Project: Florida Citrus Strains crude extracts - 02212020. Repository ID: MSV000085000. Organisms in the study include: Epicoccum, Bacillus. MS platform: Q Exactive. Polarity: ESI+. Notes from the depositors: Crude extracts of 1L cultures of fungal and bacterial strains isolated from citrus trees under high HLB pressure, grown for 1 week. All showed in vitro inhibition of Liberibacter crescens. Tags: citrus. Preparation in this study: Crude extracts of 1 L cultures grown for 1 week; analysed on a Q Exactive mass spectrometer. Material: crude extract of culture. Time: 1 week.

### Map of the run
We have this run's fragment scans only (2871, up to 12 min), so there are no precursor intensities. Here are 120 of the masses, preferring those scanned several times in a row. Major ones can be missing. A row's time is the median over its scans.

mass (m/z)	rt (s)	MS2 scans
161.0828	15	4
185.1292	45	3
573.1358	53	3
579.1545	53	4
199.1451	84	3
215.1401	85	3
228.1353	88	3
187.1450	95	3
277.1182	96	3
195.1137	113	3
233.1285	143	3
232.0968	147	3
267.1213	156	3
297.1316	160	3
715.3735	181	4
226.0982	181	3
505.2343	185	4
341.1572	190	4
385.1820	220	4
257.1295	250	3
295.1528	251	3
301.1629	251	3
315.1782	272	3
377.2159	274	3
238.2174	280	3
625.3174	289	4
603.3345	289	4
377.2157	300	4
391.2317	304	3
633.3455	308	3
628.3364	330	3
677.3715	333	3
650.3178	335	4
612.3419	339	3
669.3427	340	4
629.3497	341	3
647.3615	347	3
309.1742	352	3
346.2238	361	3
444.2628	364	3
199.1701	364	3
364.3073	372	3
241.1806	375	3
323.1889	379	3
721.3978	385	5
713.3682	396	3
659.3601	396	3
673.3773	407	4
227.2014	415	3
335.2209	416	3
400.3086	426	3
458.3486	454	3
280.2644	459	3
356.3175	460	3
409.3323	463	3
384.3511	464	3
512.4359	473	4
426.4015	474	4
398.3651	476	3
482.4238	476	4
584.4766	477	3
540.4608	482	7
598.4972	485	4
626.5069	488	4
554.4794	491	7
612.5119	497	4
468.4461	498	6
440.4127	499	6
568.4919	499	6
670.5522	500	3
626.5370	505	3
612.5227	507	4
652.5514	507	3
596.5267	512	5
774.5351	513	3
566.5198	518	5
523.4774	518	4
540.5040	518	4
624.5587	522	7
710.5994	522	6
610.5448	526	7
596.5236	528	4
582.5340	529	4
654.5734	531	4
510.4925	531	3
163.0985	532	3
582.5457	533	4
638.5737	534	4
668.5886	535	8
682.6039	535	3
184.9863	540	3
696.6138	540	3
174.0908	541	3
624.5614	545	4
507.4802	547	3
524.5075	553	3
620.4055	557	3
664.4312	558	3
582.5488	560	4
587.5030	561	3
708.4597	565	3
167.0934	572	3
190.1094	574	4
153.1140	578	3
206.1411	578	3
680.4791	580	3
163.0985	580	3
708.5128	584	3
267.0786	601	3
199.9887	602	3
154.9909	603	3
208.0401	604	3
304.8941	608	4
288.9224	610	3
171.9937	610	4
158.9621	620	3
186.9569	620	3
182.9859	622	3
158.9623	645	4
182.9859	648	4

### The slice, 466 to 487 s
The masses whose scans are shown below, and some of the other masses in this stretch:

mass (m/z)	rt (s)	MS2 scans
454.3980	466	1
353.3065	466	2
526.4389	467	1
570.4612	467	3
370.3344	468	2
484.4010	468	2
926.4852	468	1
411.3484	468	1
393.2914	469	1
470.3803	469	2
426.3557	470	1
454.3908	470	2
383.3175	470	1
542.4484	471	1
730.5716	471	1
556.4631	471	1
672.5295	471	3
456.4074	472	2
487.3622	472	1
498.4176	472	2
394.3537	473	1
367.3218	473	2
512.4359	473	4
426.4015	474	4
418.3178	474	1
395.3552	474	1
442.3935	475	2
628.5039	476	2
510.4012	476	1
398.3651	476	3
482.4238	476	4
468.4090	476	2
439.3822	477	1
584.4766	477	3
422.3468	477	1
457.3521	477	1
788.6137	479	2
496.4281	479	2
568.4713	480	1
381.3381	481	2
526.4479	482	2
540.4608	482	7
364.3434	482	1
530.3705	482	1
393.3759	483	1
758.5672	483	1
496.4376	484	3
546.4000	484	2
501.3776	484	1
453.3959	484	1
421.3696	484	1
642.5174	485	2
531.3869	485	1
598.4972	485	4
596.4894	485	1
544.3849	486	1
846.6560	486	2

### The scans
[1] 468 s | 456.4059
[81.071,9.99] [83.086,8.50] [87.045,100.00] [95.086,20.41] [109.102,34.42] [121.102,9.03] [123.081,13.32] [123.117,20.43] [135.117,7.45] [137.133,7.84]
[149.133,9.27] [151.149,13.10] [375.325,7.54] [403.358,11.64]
Ion formula probably C27H54NO4+.
Peaks:
- m/z 81.071 C6H9+
- m/z 83.086 C6H11+
- m/z 87.045 C4H7O2+
- m/z 95.086 C7H11+
- m/z 109.102 C8H13+
- m/z 121.102 C9H13+
- m/z 123.081 C8H11O+
- m/z 123.117 C9H15+
- m/z 135.117 C10H15+
- m/z 137.133 C10H17+
- m/z 149.133 C11H17+
- m/z 151.149 C11H19+
- m/z 403.358 C27H47O2+

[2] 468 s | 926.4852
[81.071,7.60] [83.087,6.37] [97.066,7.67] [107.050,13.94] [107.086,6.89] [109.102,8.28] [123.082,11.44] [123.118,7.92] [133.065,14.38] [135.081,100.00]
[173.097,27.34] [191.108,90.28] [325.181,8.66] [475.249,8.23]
Tentatively CC(C)(c1ccc(OCC(O)COc2ccc(C(C)(C)c3ccc(OCC4CO4)cc3)cc2)cc1)c1ccc(OCC(O)COc2ccc(C(C)(C)c3ccc(OCC4CO4)cc3)cc2)cc1 (C57H64O10, [M+NH4]+). Likely class: Benzene and substituted derivatives.
Candidates for C57H64O10 [M+NH4]+, with the chance of each:
- CC(C)(c1ccc(OCC(O)COc2ccc(C(C)(C)c3ccc(OCC4CO4)cc3)cc2)cc1)c1ccc(OCC(O)COc2ccc(C(C)(C)c3ccc(OCC4CO4)cc3)cc2)cc1 (0.61)
- none of these (0.39)
Peaks:
- m/z 81.071 C6H9+
- m/z 83.087 C6H11+
- m/z 97.066 C6H9O+
- m/z 107.050 C7H7O+
- m/z 107.086 C8H11+
- m/z 109.102 C8H13+
- m/z 123.082 C8H11O+
- m/z 123.118 C9H15+
- m/z 133.065 C9H9O+
- m/z 135.081 C9H11O+
- m/z 173.097 C12H13O+
- m/z 191.108 C12H15O2+
- m/z 325.181 C21H25O3+
- m/z 475.249 C30H35O5+

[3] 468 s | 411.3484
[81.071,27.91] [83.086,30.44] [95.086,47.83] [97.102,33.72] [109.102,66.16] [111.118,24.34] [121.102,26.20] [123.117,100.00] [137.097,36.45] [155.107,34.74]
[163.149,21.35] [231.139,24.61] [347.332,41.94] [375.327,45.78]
C25H47O4+; most likely C25H46O4 as [M+H]+. No structure assigned.
Peaks:
- m/z 81.071 C6H9+
- m/z 83.086 C6H11+
- m/z 95.086 C7H11+
- m/z 97.102 C7H13+
- m/z 109.102 C8H13+
- m/z 111.118 C8H15+
- m/z 121.102 C9H13+
- m/z 123.117 C9H15+
- m/z 137.097 C9H13O+
- m/z 155.107 C9H15O2+
- m/z 163.149 C12H19+
- m/z 347.332 C24H43O+
- m/z 375.327 C25H43O2+

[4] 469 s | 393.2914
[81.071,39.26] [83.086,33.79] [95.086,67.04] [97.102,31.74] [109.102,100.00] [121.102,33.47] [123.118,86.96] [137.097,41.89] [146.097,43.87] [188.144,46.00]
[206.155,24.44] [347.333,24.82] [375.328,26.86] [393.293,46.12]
Candidate ion formulas, none certain: C26H37N2O+ 0.57. If right, neutral C26H36N2O, [M+H]+. If C26H37N2O+: fragment formulas: 206.155 C13H20NO+, 188.144 C13H18N+, 146.097 C10H12N+, 137.097 C9H13O+, 123.118 C9H15+, 121.102 C9H13+, 109.102 C8H13+, 97.102 C7H13+, 95.086 C7H11+, 83.086 C6H11+, 81.071 C6H9+.

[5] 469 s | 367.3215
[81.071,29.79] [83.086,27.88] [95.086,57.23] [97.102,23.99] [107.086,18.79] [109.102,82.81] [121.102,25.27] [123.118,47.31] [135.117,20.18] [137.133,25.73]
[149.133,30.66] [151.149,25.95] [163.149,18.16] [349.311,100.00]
The ion is C23H43O3+.
Peaks:
- m/z 81.071 C6H9+
- m/z 83.086 C6H11+
- m/z 95.086 C7H11+
- m/z 97.102 C7H13+
- m/z 107.086 C8H11+
- m/z 109.102 C8H13+
- m/z 121.102 C9H13+
- m/z 123.118 C9H15+
- m/z 135.117 C10H15+
- m/z 137.133 C10H17+
- m/z 149.133 C11H17+
- m/z 151.149 C11H19+
- m/z 163.149 C12H19+
- m/z 349.311 C23H41O2+

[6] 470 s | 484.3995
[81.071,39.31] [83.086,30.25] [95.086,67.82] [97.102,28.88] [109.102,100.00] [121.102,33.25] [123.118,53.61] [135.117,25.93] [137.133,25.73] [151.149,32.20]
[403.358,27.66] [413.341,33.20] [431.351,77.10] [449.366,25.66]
C28H54NO5+; most likely C28H50O5 as [M+NH4]+. No structure assigned.
Peaks:
- m/z 81.071 C6H9+
- m/z 83.086 C6H11+
- m/z 95.086 C7H11+
- m/z 97.102 C7H13+
- m/z 109.102 C8H13+
- m/z 121.102 C9H13+
- m/z 123.118 C9H15+
- m/z 135.117 C10H15+
- m/z 137.133 C10H17+
- m/z 151.149 C11H19+
- m/z 403.358 C27H47O2+
- m/z 449.366 C28H49O4+

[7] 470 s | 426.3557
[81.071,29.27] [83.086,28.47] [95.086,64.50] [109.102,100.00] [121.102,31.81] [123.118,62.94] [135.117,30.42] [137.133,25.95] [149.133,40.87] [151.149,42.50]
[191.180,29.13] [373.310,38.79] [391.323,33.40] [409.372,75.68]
Fragments with one fitting formula: 151.149 C11H19+, 149.133 C11H17+, 137.133 C10H17+, 135.117 C10H15+, 123.118 C9H15+, 121.102 C9H13+, 109.102 C8H13+, 95.086 C7H11+, 83.086 C6H11+, 81.071 C6H9+.

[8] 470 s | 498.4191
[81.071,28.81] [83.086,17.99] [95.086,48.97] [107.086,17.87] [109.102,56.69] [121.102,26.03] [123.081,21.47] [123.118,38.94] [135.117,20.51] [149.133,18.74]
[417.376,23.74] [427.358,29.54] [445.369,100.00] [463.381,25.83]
C29H56NO5+; most likely C29H52O5 as [M+NH4]+. No structure assigned.
Peaks:
- m/z 81.071 C6H9+
- m/z 83.086 C6H11+
- m/z 95.086 C7H11+
- m/z 107.086 C8H11+
- m/z 109.102 C8H13+
- m/z 121.102 C9H13+
- m/z 123.081 C8H11O+
- m/z 123.118 C9H15+
- m/z 135.117 C10H15+
- m/z 149.133 C11H17+
- m/z 417.376 C28H49O2+
- m/z 427.358 C29H47O2+
- m/z 445.369 C29H49O3+
- m/z 463.381 C29H51O4+

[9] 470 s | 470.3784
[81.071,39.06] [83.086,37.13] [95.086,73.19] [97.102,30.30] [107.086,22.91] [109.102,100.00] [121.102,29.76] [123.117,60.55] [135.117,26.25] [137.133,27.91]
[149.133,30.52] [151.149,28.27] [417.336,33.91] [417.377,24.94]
Fragments with one fitting formula: 151.149 C11H19+, 149.133 C11H17+, 137.133 C10H17+, 135.117 C10H15+, 123.117 C9H15+, 121.102 C9H13+, 109.102 C8H13+, 107.086 C8H11+, 97.102 C7H13+, 95.086 C7H11+, 83.086 C6H11+, 81.071 C6H9+.

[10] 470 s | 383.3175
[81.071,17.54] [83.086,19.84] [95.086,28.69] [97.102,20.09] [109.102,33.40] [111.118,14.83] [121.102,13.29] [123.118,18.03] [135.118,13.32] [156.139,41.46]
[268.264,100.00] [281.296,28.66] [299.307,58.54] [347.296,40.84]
Neutral losses: 2 H2O to 347.296. Fragments with one fitting formula: 156.139 C9H18NO+, 135.118 C10H15+, 123.118 C9H15+, 121.102 C9H13+, 111.118 C8H15+, 109.102 C8H13+, 97.102 C7H13+, 95.086 C7H11+, 83.086 C6H11+, 81.071 C6H9+.

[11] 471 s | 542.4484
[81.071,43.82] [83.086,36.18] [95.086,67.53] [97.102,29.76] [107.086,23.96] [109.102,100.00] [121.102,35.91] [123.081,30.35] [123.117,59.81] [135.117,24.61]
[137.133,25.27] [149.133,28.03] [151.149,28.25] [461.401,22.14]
Fragments with one fitting formula: 151.149 C11H19+, 149.133 C11H17+, 137.133 C10H17+, 135.117 C10H15+, 123.117 C9H15+, 123.081 C8H11O+, 121.102 C9H13+, 109.102 C8H13+, 107.086 C8H11+, 97.102 C7H13+, 95.086 C7H11+, 83.086 C6H11+, 81.071 C6H9+.

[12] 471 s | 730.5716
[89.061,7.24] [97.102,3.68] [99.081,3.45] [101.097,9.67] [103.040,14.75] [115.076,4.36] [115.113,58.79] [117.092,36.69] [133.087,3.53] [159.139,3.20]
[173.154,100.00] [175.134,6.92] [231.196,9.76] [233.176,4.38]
C37H80NO12+; most likely C37H76O12 as [M+NH4]+. No structure assigned. Likely class: Organooxygen compounds. A better scan would help confirm this.
Candidates for C37H76O12 [M+NH4]+, with the chance of each:
- CCCCOCC(C)OCC(C)OCC(C)OCC(C)OCC(C)OCC(C)OCC(C)OCC(C)OCC(C)OCC(C)OCC(C)O (0.31)
- CCCCOC(C)COC(C)COC(C)COC(C)COC(C)COC(C)COC(C)COC(C)COC(C)COC(C)COC(C)CO (0.10)
- CCCCOCCCOCCCOCCCOCCCOCCCOCCCOCCCOCCCOCCCOCCCOCCCO (0.03)
- none of these (0.56)
Peaks:
- m/z 89.061 C4H9O2+
- m/z 101.097 C6H13O+
- m/z 103.040 C4H7O3+
- m/z 115.076 C6H11O2+
- m/z 115.113 C7H15O+
- m/z 117.092 C6H13O2+
- m/z 173.154 C10H21O2+
- m/z 175.134 C9H19O3+
- m/z 231.196 C13H27O3+
- m/z 233.176 C12H25O4+

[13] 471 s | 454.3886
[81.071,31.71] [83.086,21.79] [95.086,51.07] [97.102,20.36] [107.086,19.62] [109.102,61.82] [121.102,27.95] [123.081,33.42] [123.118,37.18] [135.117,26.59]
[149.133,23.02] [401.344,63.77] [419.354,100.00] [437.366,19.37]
C27H52NO4+; most likely C27H48O4 as [M+NH4]+. No structure assigned. A better scan would help confirm this.
Peaks:
- m/z 81.071 C6H9+
- m/z 83.086 C6H11+
- m/z 95.086 C7H11+
- m/z 97.102 C7H13+
- m/z 107.086 C8H11+
- m/z 109.102 C8H13+
- m/z 121.102 C9H13+
- m/z 123.081 C8H11O+
- m/z 123.118 C9H15+
- m/z 135.117 C10H15+
- m/z 149.133 C11H17+
- m/z 401.344 C27H45O2+
- m/z 419.354 C27H47O3+
- m/z 437.366 C27H49O4+

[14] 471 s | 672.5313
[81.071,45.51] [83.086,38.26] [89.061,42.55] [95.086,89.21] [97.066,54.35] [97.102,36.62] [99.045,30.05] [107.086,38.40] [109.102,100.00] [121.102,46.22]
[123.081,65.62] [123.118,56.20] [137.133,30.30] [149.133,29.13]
C34H74NO11+; most likely C34H70O11 as [M+NH4]+. No structure assigned. Likely class: Organooxygen compounds. A better scan would help confirm this.
Candidates for C34H70O11 [M+NH4]+, with the chance of each:
- CCCCOC(C)COC(C)COC(C)COC(C)COC(C)COC(C)COC(C)COC(C)COC(C)COC(C)CO (0.13)
- CCCCOCC(C)OCC(C)OCC(C)OCC(C)OCC(C)OCC(C)OCC(C)OCC(C)OCC(C)OCC(C)O (in silico) (0.10)
- none of these (0.77)
Peaks:
- m/z 81.071 C6H9+
- m/z 83.086 C6H11+
- m/z 89.061 C4H9O2+
- m/z 95.086 C7H11+
- m/z 97.066 C6H9O+
- m/z 97.102 C7H13+
- m/z 99.045 C5H7O2+
- m/z 107.086 C8H11+
- m/z 109.102 C8H13+
- m/z 121.102 C9H13+
- m/z 123.081 C8H11O+
- m/z 123.118 C9H15+
- m/z 137.133 C10H17+
- m/z 149.133 C11H17+

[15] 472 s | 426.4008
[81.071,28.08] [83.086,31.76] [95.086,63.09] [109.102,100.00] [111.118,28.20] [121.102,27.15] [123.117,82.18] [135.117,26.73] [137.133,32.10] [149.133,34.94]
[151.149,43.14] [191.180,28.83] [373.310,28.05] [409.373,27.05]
Fragments with one fitting formula: 151.149 C11H19+, 149.133 C11H17+, 137.133 C10H17+, 135.117 C10H15+, 123.117 C9H15+, 121.102 C9H13+, 111.118 C8H15+, 109.102 C8H13+, 95.086 C7H11+, 83.086 C6H11+, 81.071 C6H9+.

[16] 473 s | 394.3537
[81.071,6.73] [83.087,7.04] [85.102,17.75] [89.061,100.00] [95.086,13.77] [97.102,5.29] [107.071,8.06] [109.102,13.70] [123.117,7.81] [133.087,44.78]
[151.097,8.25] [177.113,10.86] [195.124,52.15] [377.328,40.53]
C21H48NO5+; most likely C21H44O5 as [M+NH4]+. No structure assigned. Likely class: Organooxygen compounds.
Candidates for C21H44O5 [M+NH4]+, with the chance of each:
- 2-[2-[2-(2-tridecoxyethoxy)ethoxy]ethoxy]ethanol, CCCCCCCCCCCCCOCCOCCOCCOCCO (0.13)
- 2-[2-[2-(2-tridecan-7-yloxyethoxy)ethoxy]ethoxy]ethanol, CCCCCCC(CCCCCC)OCCOCCOCCOCCO (0.06)
- CCCCCCCCCCCC(C)OCCOCCOCCOCCO (in silico) (0.04)
- none of these (0.77)
Peaks:
- m/z 81.071 C6H9+
- m/z 83.087 C6H11+
- m/z 85.102 C6H13+
- m/z 95.086 C7H11+
- m/z 97.102 C7H13+
- m/z 107.071 C4H11O3+
- m/z 109.102 C8H13+
- m/z 123.117 C9H15+
- m/z 151.097 C6H15O4+
- m/z 195.124 C8H19O5+
- m/z 377.328 C21H45O5+

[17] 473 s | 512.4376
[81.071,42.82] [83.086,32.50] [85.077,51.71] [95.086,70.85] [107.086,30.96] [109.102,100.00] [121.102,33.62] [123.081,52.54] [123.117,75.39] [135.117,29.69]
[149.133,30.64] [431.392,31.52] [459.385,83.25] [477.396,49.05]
Fragments with one fitting formula: 149.133 C11H17+, 135.117 C10H15+, 123.117 C9H15+, 123.081 C8H11O+, 121.102 C9H13+, 109.102 C8H13+, 107.086 C8H11+, 95.086 C7H11+, 85.077 C4H9N2+, 83.086 C6H11+, 81.071 C6H9+.

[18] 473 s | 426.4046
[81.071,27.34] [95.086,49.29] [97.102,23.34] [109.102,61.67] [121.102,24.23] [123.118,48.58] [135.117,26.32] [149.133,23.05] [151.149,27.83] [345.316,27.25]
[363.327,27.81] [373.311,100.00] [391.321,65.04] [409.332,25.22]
Fragments with one fitting formula: 151.149 C11H19+, 149.133 C11H17+, 135.117 C10H15+, 123.118 C9H15+, 121.102 C9H13+, 109.102 C8H13+, 97.102 C7H13+, 95.086 C7H11+, 81.071 C6H9+.

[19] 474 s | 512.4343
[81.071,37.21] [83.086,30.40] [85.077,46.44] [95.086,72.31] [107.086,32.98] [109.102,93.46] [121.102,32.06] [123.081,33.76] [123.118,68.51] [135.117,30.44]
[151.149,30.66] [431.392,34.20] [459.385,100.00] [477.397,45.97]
C30H58NO5+; most likely C30H54O5 as [M+NH4]+. No structure assigned.
Peaks:
- m/z 81.071 C6H9+
- m/z 83.086 C6H11+
- m/z 95.086 C7H11+
- m/z 107.086 C8H11+
- m/z 109.102 C8H13+
- m/z 121.102 C9H13+
- m/z 123.081 C8H11O+
- m/z 123.118 C9H15+
- m/z 135.117 C10H15+
- m/z 151.149 C11H19+
- m/z 431.392 C29H51O2+
- m/z 459.385 C30H51O3+
- m/z 477.397 C30H53O4+

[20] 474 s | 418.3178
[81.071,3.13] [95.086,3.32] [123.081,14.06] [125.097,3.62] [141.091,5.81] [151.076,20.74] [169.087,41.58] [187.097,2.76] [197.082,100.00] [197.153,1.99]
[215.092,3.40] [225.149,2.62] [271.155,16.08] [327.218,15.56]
C22H44NO6+; most likely C22H40O6 as [M+NH4]+. No structure assigned.
Peaks:
- m/z 123.081 C8H11O+
- m/z 141.091 C8H13O2+
- m/z 151.076 C9H11O2+
- m/z 169.087 C9H13O3+
- m/z 197.082 C10H13O4+

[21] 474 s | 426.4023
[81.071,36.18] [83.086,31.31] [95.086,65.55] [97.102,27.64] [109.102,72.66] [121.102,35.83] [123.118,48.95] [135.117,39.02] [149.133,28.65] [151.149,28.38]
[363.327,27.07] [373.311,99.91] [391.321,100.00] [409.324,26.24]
Fragments with one fitting formula: 151.149 C11H19+, 149.133 C11H17+, 135.117 C10H15+, 123.118 C9H15+, 121.102 C9H13+, 109.102 C8H13+, 97.102 C7H13+, 95.086 C7H11+, 83.086 C6H11+, 81.071 C6H9+.

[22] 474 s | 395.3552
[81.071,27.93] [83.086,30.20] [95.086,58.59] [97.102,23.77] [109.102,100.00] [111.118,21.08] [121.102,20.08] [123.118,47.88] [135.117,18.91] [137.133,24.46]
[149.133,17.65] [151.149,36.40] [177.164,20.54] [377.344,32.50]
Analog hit: FA 22:1 | [M+H]+ | delta +56.0262 | +C3H4O. Formula C25H46O3, [M+H]+. The formula is firmer than the structure.
Peaks:
- m/z 81.071 C6H9+
- m/z 83.086 C6H11+
- m/z 95.086 C7H11+
- m/z 97.102 C7H13+
- m/z 109.102 C8H13+
- m/z 111.118 C8H15+
- m/z 121.102 C9H13+
- m/z 123.118 C9H15+
- m/z 135.117 C10H15+
- m/z 137.133 C10H17+
- m/z 149.133 C11H17+
- m/z 151.149 C11H19+
- m/z 177.164 C13H21+
- m/z 377.344 C25H45O2+

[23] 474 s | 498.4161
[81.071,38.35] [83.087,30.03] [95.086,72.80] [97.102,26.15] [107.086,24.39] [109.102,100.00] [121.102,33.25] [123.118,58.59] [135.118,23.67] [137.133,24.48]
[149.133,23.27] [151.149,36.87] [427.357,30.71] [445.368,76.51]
C29H56NO5+; most likely C29H52O5 as [M+NH4]+. No structure assigned.
Peaks:
- m/z 81.071 C6H9+
- m/z 83.087 C6H11+
- m/z 95.086 C7H11+
- m/z 97.102 C7H13+
- m/z 107.086 C8H11+
- m/z 109.102 C8H13+
- m/z 121.102 C9H13+
- m/z 123.118 C9H15+
- m/z 135.118 C10H15+
- m/z 137.133 C10H17+
- m/z 149.133 C11H17+
- m/z 151.149 C11H19+

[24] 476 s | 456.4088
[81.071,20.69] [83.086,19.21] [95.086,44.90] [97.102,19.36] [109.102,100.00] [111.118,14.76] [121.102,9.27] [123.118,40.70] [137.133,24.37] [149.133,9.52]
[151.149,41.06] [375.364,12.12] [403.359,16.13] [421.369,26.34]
C27H54NO4+; most likely C27H50O4 as [M+NH4]+. No structure assigned.
Peaks:
- m/z 81.071 C6H9+
- m/z 83.086 C6H11+
- m/z 95.086 C7H11+
- m/z 97.102 C7H13+
- m/z 109.102 C8H13+
- m/z 111.118 C8H15+
- m/z 121.102 C9H13+
- m/z 123.118 C9H15+
- m/z 137.133 C10H17+
- m/z 149.133 C11H17+
- m/z 151.149 C11H19+
- m/z 375.364 C26H47O+
- m/z 403.359 C27H47O2+
- m/z 421.369 C27H49O3+

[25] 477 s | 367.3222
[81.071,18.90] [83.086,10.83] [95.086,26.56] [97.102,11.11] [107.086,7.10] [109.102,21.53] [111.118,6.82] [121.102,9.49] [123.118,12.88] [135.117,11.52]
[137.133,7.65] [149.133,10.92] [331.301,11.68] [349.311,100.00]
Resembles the [M+H]+ spectrum of FA 22:1 (m/z 339.3258); the precursor differs by +CO. Ion C23H43O3+, neutral C23H42O3. Treat the relationship as a lead only.
Peaks:
- m/z 81.071 C6H9+
- m/z 83.086 C6H11+
- m/z 95.086 C7H11+
- m/z 97.102 C7H13+
- m/z 107.086 C8H11+
- m/z 109.102 C8H13+
- m/z 111.118 C8H15+
- m/z 121.102 C9H13+
- m/z 123.118 C9H15+
- m/z 135.117 C10H15+
- m/z 137.133 C10H17+
- m/z 149.133 C11H17+
- m/z 331.301 C23H39O+
- m/z 349.311 C23H41O2+

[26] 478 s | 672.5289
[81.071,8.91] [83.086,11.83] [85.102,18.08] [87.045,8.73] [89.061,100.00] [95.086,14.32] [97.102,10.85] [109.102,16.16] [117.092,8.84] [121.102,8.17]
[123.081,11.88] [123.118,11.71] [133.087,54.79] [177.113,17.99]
C34H74NO11+; most likely C34H70O11 as [M+NH4]+. No structure assigned. Likely class: Organooxygen compounds.
Candidates for C34H70O11 [M+NH4]+, with the chance of each:
- CCCCCCCCCCCCCCOCCOCCOCCOCCOCCOCCOCCOCCOCCOCCO (0.50)
- none of these (0.50)
Peaks:
- m/z 81.071 C6H9+
- m/z 83.086 C6H11+
- m/z 85.102 C6H13+
- m/z 87.045 C4H7O2+
- m/z 89.061 C4H9O2+
- m/z 95.086 C7H11+
- m/z 97.102 C7H13+
- m/z 109.102 C8H13+
- m/z 117.092 C6H13O2+
- m/z 121.102 C9H13+
- m/z 123.081 C8H11O+
- m/z 123.118 C9H15+
- m/z 133.087 C6H13O3+
- m/z 177.113 C8H17O4+

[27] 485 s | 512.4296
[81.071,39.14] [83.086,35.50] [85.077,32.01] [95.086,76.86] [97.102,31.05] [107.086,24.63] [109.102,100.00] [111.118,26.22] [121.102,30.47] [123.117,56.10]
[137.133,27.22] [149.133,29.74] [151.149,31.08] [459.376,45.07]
Fragments with one fitting formula: 151.149 C11H19+, 149.133 C11H17+, 137.133 C10H17+, 123.117 C9H15+, 121.102 C9H13+, 111.118 C8H15+, 109.102 C8H13+, 107.086 C8H11+, 97.102 C7H13+, 95.086 C7H11+, 85.077 C4H9N2+, 83.086 C6H11+, 81.071 C6H9+.

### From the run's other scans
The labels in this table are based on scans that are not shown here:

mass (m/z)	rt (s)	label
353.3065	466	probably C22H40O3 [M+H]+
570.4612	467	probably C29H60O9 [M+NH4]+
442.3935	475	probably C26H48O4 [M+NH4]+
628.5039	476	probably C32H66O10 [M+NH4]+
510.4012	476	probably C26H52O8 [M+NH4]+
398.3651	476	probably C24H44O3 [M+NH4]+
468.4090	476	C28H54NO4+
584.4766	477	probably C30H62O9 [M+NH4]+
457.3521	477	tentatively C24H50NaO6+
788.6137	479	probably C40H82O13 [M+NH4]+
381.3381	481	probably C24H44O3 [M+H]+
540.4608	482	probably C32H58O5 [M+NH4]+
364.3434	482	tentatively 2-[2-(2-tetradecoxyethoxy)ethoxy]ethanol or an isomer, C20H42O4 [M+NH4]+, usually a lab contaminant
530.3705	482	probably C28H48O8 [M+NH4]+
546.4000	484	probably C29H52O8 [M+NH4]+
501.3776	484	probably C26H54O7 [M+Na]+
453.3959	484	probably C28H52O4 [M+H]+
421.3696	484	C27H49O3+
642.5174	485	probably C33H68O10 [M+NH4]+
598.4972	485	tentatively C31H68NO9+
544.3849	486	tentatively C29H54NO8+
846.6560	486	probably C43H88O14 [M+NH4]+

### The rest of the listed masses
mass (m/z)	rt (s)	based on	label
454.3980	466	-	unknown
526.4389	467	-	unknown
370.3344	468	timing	probably [M+NH4]+ of the molecule that gives 353.3065 (C22H40O3)
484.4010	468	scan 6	probably C28H50O5 [M+NH4]+
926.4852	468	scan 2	tentatively CC(C)(c1ccc(OCC(O)COc2ccc(C(C)(C)c3ccc(OCC4CO4)cc3)cc2)cc1)c1ccc(OCC(O)COc2ccc(C(C)(C)c3ccc(OCC4CO4)cc3)cc2)cc1, C57H64O10 [M+NH4]+, usually a lab contaminant
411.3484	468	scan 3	probably C25H46O4 [M+H]+
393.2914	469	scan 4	unknown
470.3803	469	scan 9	unknown
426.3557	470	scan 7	unknown
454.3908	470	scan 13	probably C27H48O4 [M+NH4]+
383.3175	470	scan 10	unknown
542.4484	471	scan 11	unknown
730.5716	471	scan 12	probably C37H76O12 [M+NH4]+
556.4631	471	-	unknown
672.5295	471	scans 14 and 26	probably C34H70O11 [M+NH4]+
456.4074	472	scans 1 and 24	probably C27H50O4 [M+NH4]+
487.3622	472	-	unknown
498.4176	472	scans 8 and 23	probably C29H52O5 [M+NH4]+
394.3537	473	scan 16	probably C21H44O5 [M+NH4]+
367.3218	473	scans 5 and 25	probably C23H42O3 [M+H]+
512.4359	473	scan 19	probably C30H54O5 [M+NH4]+
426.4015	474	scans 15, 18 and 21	unknown
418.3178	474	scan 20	probably C22H40O6 [M+NH4]+
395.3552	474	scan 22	probably C25H46O3 [M+H]+
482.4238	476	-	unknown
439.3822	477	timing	probably [M+H]+ of the molecule that gives 456.4074 (C27H50O4)
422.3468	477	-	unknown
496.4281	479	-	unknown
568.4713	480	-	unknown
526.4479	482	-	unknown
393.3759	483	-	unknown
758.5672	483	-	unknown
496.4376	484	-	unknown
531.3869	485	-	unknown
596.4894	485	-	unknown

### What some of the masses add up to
- At 466 s, 2 masses probably come from one molecule, C22H40O3: 353.3065 [M+H]+ and 370.3344 [M+NH4]+.
- At 472 s, 2 masses probably come from one molecule, C27H50O4: 456.4074 [M+NH4]+ and 439.3822 [M+H]+.